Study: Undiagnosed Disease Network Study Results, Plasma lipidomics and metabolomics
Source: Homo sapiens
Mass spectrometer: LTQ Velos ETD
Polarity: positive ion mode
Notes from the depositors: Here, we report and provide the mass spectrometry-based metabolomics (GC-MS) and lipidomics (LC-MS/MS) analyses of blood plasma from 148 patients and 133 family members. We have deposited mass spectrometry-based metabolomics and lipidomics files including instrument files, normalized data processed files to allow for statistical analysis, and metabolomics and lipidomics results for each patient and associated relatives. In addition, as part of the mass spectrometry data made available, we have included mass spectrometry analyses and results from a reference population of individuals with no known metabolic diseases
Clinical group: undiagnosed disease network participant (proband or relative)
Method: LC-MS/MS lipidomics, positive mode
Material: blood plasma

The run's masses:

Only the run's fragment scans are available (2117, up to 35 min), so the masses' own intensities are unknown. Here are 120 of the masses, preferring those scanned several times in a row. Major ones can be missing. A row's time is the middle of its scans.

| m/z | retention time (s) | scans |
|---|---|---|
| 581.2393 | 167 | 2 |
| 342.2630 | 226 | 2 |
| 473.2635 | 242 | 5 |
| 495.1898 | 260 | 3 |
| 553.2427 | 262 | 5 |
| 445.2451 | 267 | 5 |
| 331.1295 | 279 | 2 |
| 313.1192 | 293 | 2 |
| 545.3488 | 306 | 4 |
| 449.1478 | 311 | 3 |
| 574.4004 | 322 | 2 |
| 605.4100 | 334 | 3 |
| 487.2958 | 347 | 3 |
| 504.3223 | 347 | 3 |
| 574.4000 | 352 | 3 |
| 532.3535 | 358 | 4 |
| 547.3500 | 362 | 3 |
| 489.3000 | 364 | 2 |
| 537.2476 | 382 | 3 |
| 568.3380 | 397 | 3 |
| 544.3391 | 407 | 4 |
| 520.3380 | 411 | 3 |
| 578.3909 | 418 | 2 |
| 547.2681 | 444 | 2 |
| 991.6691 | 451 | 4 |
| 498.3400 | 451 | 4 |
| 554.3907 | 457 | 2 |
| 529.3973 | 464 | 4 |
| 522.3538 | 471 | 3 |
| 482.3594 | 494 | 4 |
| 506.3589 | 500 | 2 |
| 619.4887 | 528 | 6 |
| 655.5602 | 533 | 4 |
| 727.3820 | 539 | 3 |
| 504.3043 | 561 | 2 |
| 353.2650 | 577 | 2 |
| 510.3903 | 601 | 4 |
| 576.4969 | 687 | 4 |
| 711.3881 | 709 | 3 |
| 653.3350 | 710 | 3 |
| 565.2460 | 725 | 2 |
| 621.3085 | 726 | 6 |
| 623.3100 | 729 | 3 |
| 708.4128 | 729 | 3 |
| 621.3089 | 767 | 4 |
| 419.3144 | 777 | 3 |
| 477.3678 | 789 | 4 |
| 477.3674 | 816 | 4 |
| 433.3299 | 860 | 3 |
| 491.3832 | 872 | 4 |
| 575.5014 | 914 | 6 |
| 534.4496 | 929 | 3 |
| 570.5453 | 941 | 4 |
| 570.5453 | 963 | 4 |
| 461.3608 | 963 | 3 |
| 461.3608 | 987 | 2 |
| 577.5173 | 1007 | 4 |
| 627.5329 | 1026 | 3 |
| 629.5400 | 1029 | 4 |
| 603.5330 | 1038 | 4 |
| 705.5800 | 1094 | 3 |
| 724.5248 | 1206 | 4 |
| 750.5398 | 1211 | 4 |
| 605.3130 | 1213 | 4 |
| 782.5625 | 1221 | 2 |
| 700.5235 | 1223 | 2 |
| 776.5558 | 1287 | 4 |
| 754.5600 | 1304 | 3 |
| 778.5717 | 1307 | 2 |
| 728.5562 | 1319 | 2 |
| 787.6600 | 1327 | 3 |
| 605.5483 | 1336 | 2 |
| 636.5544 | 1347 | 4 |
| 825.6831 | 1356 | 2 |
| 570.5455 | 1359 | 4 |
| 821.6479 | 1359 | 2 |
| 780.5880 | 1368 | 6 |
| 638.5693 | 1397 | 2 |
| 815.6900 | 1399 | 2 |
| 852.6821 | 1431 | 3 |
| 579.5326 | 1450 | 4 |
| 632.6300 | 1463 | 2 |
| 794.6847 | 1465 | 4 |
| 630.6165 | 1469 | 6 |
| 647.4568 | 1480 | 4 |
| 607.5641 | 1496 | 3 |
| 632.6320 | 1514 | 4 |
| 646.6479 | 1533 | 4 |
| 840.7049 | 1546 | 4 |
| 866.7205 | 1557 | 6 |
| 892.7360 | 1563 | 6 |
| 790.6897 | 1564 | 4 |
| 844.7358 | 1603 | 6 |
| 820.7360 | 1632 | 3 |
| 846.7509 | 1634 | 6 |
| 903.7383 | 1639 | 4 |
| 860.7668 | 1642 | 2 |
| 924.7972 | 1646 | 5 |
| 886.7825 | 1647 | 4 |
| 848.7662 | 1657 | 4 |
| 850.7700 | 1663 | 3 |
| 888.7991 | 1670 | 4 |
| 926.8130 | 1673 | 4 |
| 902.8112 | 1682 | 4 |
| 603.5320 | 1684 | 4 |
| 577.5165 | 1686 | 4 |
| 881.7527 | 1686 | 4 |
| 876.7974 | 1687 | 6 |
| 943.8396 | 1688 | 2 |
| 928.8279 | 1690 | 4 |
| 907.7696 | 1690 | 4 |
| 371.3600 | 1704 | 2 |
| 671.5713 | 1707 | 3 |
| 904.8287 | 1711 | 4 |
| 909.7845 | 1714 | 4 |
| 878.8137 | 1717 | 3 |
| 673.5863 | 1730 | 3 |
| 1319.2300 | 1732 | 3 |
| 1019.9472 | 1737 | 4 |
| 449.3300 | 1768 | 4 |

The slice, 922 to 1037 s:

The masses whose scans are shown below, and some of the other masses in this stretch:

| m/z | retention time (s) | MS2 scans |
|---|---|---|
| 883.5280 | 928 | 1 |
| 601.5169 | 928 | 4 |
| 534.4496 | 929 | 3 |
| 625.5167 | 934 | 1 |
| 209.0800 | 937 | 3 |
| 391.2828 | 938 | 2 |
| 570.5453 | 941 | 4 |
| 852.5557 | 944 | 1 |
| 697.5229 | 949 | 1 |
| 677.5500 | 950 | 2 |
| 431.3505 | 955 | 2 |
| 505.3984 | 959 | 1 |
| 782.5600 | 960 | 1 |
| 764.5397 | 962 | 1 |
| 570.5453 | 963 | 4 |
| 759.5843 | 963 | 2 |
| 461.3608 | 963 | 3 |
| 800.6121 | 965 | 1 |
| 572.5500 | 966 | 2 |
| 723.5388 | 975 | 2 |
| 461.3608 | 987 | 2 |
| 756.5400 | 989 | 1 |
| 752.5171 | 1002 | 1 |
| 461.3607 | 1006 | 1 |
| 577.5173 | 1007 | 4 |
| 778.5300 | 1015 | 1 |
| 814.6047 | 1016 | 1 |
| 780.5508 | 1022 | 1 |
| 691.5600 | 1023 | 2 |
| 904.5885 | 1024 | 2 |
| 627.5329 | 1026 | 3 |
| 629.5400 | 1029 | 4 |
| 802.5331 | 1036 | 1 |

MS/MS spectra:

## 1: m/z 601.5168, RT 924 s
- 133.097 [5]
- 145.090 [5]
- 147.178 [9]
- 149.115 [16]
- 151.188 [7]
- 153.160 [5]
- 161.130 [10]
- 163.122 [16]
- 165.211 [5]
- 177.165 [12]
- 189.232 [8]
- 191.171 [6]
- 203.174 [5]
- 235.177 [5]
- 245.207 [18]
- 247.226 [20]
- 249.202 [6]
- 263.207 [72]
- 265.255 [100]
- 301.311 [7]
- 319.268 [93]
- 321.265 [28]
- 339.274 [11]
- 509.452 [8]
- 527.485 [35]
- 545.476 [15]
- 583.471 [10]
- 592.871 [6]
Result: Ion formula probably C39H69O4+. A better scan would help confirm this.

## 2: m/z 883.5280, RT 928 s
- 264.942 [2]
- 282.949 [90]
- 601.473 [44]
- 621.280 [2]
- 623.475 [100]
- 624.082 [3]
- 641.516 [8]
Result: Ion formula probably C47H80O13P+. A better scan would help confirm this. (p = 0.64).
Peak assignments:
- m/z 282.949 C6H4O11P+
- m/z 601.473 C38H66O3P+

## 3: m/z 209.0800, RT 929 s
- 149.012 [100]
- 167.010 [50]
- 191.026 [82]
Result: Ion formula C11H13O4+; adduct and structure open. A better scan would help confirm this. Some main peaks are unassigned, so the spectrum may be mixed.

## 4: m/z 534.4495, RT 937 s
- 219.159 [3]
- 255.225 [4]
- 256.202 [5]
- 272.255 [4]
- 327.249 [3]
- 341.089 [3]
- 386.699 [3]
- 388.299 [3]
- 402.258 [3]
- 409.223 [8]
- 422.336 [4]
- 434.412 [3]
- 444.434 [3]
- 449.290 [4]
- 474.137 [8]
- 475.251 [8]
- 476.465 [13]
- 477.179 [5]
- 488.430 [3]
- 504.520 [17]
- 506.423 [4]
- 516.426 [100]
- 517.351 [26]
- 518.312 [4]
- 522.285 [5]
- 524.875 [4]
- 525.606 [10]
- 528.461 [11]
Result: Ion formula probably C33H60NO4+. A better scan would help confirm this. Some main peaks are unassigned, so the spectrum may be mixed.

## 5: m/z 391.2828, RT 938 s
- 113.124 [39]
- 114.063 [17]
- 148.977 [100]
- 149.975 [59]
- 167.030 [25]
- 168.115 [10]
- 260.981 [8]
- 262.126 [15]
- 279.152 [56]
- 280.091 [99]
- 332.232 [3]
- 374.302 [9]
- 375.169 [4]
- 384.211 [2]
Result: Ion formula probably C24H39O4+. A better scan would help confirm this. Some main peaks are unassigned, so the spectrum may be mixed.

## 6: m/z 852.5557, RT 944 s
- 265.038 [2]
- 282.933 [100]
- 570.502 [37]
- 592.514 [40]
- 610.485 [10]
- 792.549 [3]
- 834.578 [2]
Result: Ion formula probably C48H79NNaO10+. This ion alone may not settle the call. Some main peaks are unassigned, so the spectrum may be mixed.

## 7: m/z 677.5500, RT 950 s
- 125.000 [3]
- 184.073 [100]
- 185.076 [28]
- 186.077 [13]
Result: Reads as inorganic or metal-containing ion. A better scan would help confirm this. (p = 0.70)

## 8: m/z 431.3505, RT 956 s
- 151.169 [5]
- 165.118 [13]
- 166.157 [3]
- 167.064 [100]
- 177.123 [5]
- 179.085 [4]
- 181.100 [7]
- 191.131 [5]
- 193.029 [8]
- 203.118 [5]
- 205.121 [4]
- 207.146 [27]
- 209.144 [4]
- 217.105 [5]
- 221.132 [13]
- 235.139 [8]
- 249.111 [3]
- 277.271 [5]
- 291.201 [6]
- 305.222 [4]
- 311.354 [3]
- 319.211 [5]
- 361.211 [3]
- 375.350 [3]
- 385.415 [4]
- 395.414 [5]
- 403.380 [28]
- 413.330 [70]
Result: Ion formula C28H47O3+; adduct and structure open. A better scan would help confirm this. Some main peaks are unassigned, so the spectrum may be mixed.

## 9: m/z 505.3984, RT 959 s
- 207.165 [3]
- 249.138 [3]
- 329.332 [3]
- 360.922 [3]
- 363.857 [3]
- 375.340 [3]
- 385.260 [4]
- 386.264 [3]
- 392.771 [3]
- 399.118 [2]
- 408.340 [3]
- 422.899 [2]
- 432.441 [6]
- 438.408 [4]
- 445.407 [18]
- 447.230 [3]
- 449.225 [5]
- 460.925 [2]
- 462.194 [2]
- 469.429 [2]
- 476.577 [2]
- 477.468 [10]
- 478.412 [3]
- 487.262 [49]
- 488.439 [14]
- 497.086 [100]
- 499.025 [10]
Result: Ion formula probably C30H53N2O4+. A better scan would help confirm this. Some main peaks are unassigned, so the spectrum may be mixed.

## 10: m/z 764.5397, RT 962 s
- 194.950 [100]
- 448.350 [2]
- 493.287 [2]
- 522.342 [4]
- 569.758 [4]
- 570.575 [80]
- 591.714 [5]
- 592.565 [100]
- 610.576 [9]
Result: Ion formula probably C40H79NO10P+. A better scan would help confirm this.

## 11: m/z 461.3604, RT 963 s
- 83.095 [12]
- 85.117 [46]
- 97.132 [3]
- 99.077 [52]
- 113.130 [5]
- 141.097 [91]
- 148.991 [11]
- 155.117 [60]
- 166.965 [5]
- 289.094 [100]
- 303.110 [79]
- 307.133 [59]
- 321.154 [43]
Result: Ion formula probably C29H49O4+. A better scan would help confirm this. Some main peaks are unassigned, so the spectrum may be mixed.

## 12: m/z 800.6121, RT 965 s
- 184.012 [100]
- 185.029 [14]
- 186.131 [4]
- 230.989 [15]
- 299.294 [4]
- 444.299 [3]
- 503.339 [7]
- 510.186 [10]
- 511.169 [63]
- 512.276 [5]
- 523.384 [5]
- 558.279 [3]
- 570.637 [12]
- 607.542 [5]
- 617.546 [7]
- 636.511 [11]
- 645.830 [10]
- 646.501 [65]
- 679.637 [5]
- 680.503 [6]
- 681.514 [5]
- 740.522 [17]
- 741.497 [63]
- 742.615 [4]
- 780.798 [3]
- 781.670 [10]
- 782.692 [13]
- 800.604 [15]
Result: Ion formula probably C45H87NO8P+. A better scan would help confirm this. Some main peaks are unassigned, so the spectrum may be mixed.

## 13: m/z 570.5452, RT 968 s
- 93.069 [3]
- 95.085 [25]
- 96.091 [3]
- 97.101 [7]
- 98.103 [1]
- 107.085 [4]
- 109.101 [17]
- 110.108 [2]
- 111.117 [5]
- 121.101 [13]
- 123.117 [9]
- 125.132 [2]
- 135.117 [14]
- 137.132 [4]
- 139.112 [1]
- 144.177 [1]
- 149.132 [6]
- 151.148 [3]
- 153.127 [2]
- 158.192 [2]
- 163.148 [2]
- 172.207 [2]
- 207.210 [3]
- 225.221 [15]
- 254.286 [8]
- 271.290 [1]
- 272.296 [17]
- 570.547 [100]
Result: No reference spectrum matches. No formula scored well. Fragments with one fitting formula: 163.148 C12H19+, 153.127 C10H17O+, 151.148 C11H19+, 149.132 C11H17+, 137.132 C10H17+, 135.117 C10H15+, 125.132 C9H17+, 123.117 C9H15+, 121.101 C9H13+, 111.117 C8H15+, 109.101 C8H13+, 107.085 C8H11+, 97.101 C7H13+, 95.085 C7H11+, 93.069 C7H9+.

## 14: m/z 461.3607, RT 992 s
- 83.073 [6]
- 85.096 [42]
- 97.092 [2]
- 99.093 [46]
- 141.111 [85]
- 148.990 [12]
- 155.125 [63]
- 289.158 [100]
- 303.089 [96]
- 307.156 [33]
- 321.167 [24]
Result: Ion formula C29H49O4+; adduct and structure open. A better scan would help confirm this. Some main peaks are unassigned, so the spectrum may be mixed.

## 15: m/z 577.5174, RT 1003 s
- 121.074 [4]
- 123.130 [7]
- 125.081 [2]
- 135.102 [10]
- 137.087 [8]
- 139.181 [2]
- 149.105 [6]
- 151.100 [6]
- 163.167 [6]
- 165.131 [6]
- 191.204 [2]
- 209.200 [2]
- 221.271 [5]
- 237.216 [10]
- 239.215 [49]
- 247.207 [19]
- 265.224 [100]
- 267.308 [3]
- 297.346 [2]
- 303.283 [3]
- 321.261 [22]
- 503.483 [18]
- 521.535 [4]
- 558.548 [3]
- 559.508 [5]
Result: Ion formula C37H69O4+; adduct and structure open. A better scan would help confirm this.

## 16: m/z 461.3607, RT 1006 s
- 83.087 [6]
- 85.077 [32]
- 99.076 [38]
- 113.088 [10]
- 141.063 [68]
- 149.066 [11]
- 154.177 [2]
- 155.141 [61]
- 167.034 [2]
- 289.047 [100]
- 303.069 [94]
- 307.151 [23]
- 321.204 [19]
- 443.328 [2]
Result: Ion formula C29H49O4+; adduct and structure open. A better scan would help confirm this. Some main peaks are unassigned, so the spectrum may be mixed.

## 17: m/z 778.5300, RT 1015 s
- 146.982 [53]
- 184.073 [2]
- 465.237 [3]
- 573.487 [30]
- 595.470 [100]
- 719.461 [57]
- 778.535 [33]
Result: Ion formula probably C42H78NNaO8P+. (p = 0.51).
Peak assignments:
- m/z 146.982 C2H5NaO4P+
- m/z 573.487 C37H65O4+
- m/z 719.461 C39H69NaO8P+ (loss of C3H9N)
- m/z 778.535 C42H78NNaO8P+ (precursor)

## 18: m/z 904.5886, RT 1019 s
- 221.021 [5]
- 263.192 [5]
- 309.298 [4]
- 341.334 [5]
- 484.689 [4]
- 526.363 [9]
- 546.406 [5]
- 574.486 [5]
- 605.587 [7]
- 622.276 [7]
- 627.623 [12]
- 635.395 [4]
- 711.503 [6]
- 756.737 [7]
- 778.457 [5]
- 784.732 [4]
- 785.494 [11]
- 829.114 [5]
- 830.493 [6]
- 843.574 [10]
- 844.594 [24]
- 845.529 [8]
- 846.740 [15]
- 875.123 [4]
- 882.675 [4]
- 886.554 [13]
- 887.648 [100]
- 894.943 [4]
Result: Ion formula probably C47H87NO13P+.

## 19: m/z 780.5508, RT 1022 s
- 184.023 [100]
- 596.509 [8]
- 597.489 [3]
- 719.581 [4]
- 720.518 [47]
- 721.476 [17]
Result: Probably PC 36:5, C44H78NO8P, as [M+H]+. (p = 0.82).
Peak assignments:
- m/z 184.023 C7H6NO5+

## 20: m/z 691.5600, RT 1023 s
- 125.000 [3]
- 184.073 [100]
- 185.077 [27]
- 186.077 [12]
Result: Reads as inorganic or metal-containing ion. A better scan would help confirm this. (p = 0.78)

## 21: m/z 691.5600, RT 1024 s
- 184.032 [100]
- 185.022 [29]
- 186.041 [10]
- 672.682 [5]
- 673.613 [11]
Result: Reads as inorganic or metal-containing ion. A better scan would help confirm this. (p = 0.78)

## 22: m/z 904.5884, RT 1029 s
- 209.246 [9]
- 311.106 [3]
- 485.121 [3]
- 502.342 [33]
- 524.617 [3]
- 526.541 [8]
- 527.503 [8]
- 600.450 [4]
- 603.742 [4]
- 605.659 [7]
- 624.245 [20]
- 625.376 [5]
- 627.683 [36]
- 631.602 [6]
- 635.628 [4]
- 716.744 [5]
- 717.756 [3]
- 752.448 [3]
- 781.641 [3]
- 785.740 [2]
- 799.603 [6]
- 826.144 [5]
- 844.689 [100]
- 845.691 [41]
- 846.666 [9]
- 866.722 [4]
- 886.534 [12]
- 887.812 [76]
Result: Ion formula probably C47H87NO13P+. Some main peaks are unassigned, so the spectrum may be mixed.

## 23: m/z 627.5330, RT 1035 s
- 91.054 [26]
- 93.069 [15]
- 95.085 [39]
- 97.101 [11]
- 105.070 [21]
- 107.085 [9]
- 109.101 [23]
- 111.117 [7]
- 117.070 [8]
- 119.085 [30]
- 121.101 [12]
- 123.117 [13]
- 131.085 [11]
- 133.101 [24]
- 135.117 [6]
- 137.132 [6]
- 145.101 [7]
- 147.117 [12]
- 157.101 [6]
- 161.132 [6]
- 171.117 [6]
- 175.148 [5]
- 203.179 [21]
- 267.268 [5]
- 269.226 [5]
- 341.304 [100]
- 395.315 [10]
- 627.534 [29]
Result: Ion formula probably C41H71O4+.
Peak assignments:
- m/z 91.054 C7H7+
- m/z 93.069 C7H9+
- m/z 95.085 C7H11+
- m/z 97.101 C7H13+
- m/z 105.070 C8H9+
- m/z 107.085 C8H11+
- m/z 109.101 C8H13+
- m/z 111.117 C8H15+
- m/z 117.070 C9H9+
- m/z 119.085 C9H11+
- m/z 121.101 C9H13+
- m/z 123.117 C9H15+
- m/z 131.085 C10H11+
- m/z 133.101 C10H13+
- m/z 135.117 C10H15+
- m/z 137.132 C10H17+
- m/z 145.101 C11H13+
- m/z 147.117 C11H15+
- m/z 157.101 C12H13+
- m/z 161.132 C12H17+
- m/z 171.117 C13H15+
- m/z 175.148 C13H19+
- m/z 203.179 C15H23+
- m/z 267.268 C18H35O+
- m/z 269.226 C20H29+
- m/z 341.304 C21H41O3+
- m/z 395.315 C24H43O4+
- m/z 627.534 C41H71O4+ (precursor)

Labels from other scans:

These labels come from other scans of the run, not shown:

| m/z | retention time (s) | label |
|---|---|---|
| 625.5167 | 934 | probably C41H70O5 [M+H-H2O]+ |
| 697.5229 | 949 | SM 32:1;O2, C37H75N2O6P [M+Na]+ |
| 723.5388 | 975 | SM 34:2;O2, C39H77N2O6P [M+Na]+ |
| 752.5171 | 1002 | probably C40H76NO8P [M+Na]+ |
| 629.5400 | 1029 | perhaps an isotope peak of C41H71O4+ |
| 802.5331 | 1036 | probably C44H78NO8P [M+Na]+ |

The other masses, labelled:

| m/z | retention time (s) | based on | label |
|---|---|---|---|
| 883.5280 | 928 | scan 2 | tentatively C47H80O13P+ |
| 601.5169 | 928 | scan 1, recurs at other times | tentatively C39H69O4+ (perhaps background, or a peak's tail) |
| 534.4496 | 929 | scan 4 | tentatively C33H60NO4+ (the spectrum may be mixed) |
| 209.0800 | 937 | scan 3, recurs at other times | probably C11H13O4+ (the spectrum may be mixed) (perhaps background, or a peak's tail) |
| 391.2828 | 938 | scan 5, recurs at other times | tentatively C24H39O4+ (the spectrum may be mixed) (perhaps background, or a peak's tail) |
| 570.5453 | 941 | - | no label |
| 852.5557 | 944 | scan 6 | tentatively C48H79NNaO10+ (the spectrum may be mixed) |
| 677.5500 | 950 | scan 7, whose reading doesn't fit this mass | no label |
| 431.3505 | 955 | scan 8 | probably C28H47O3+ (the spectrum may be mixed) |
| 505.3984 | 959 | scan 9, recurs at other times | tentatively C30H53N2O4+ (the spectrum may be mixed) (perhaps background, or a peak's tail) |
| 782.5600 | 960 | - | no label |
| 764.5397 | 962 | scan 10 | tentatively C40H79NO10P+ |
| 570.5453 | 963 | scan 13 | no label |
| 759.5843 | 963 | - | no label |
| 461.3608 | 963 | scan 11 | tentatively C29H49O4+ (the spectrum may be mixed) |
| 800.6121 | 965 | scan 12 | tentatively C45H87NO8P+ (the spectrum may be mixed) |
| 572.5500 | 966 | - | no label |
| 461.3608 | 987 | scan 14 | probably C29H49O4+ (the spectrum may be mixed) |
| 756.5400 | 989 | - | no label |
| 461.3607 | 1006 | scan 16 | probably C29H49O4+ (the spectrum may be mixed) |
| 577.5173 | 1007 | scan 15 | probably C37H69O4+ |
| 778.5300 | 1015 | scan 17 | tentatively C42H78NNaO8P+ |
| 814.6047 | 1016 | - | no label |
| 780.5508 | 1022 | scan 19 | likely PC 36:5, C44H78NO8P [M+H]+ |
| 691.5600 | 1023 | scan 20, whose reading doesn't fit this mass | no label |
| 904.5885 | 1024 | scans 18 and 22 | tentatively C47H87NO13P+ |
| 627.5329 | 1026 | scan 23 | tentatively C41H71O4+ |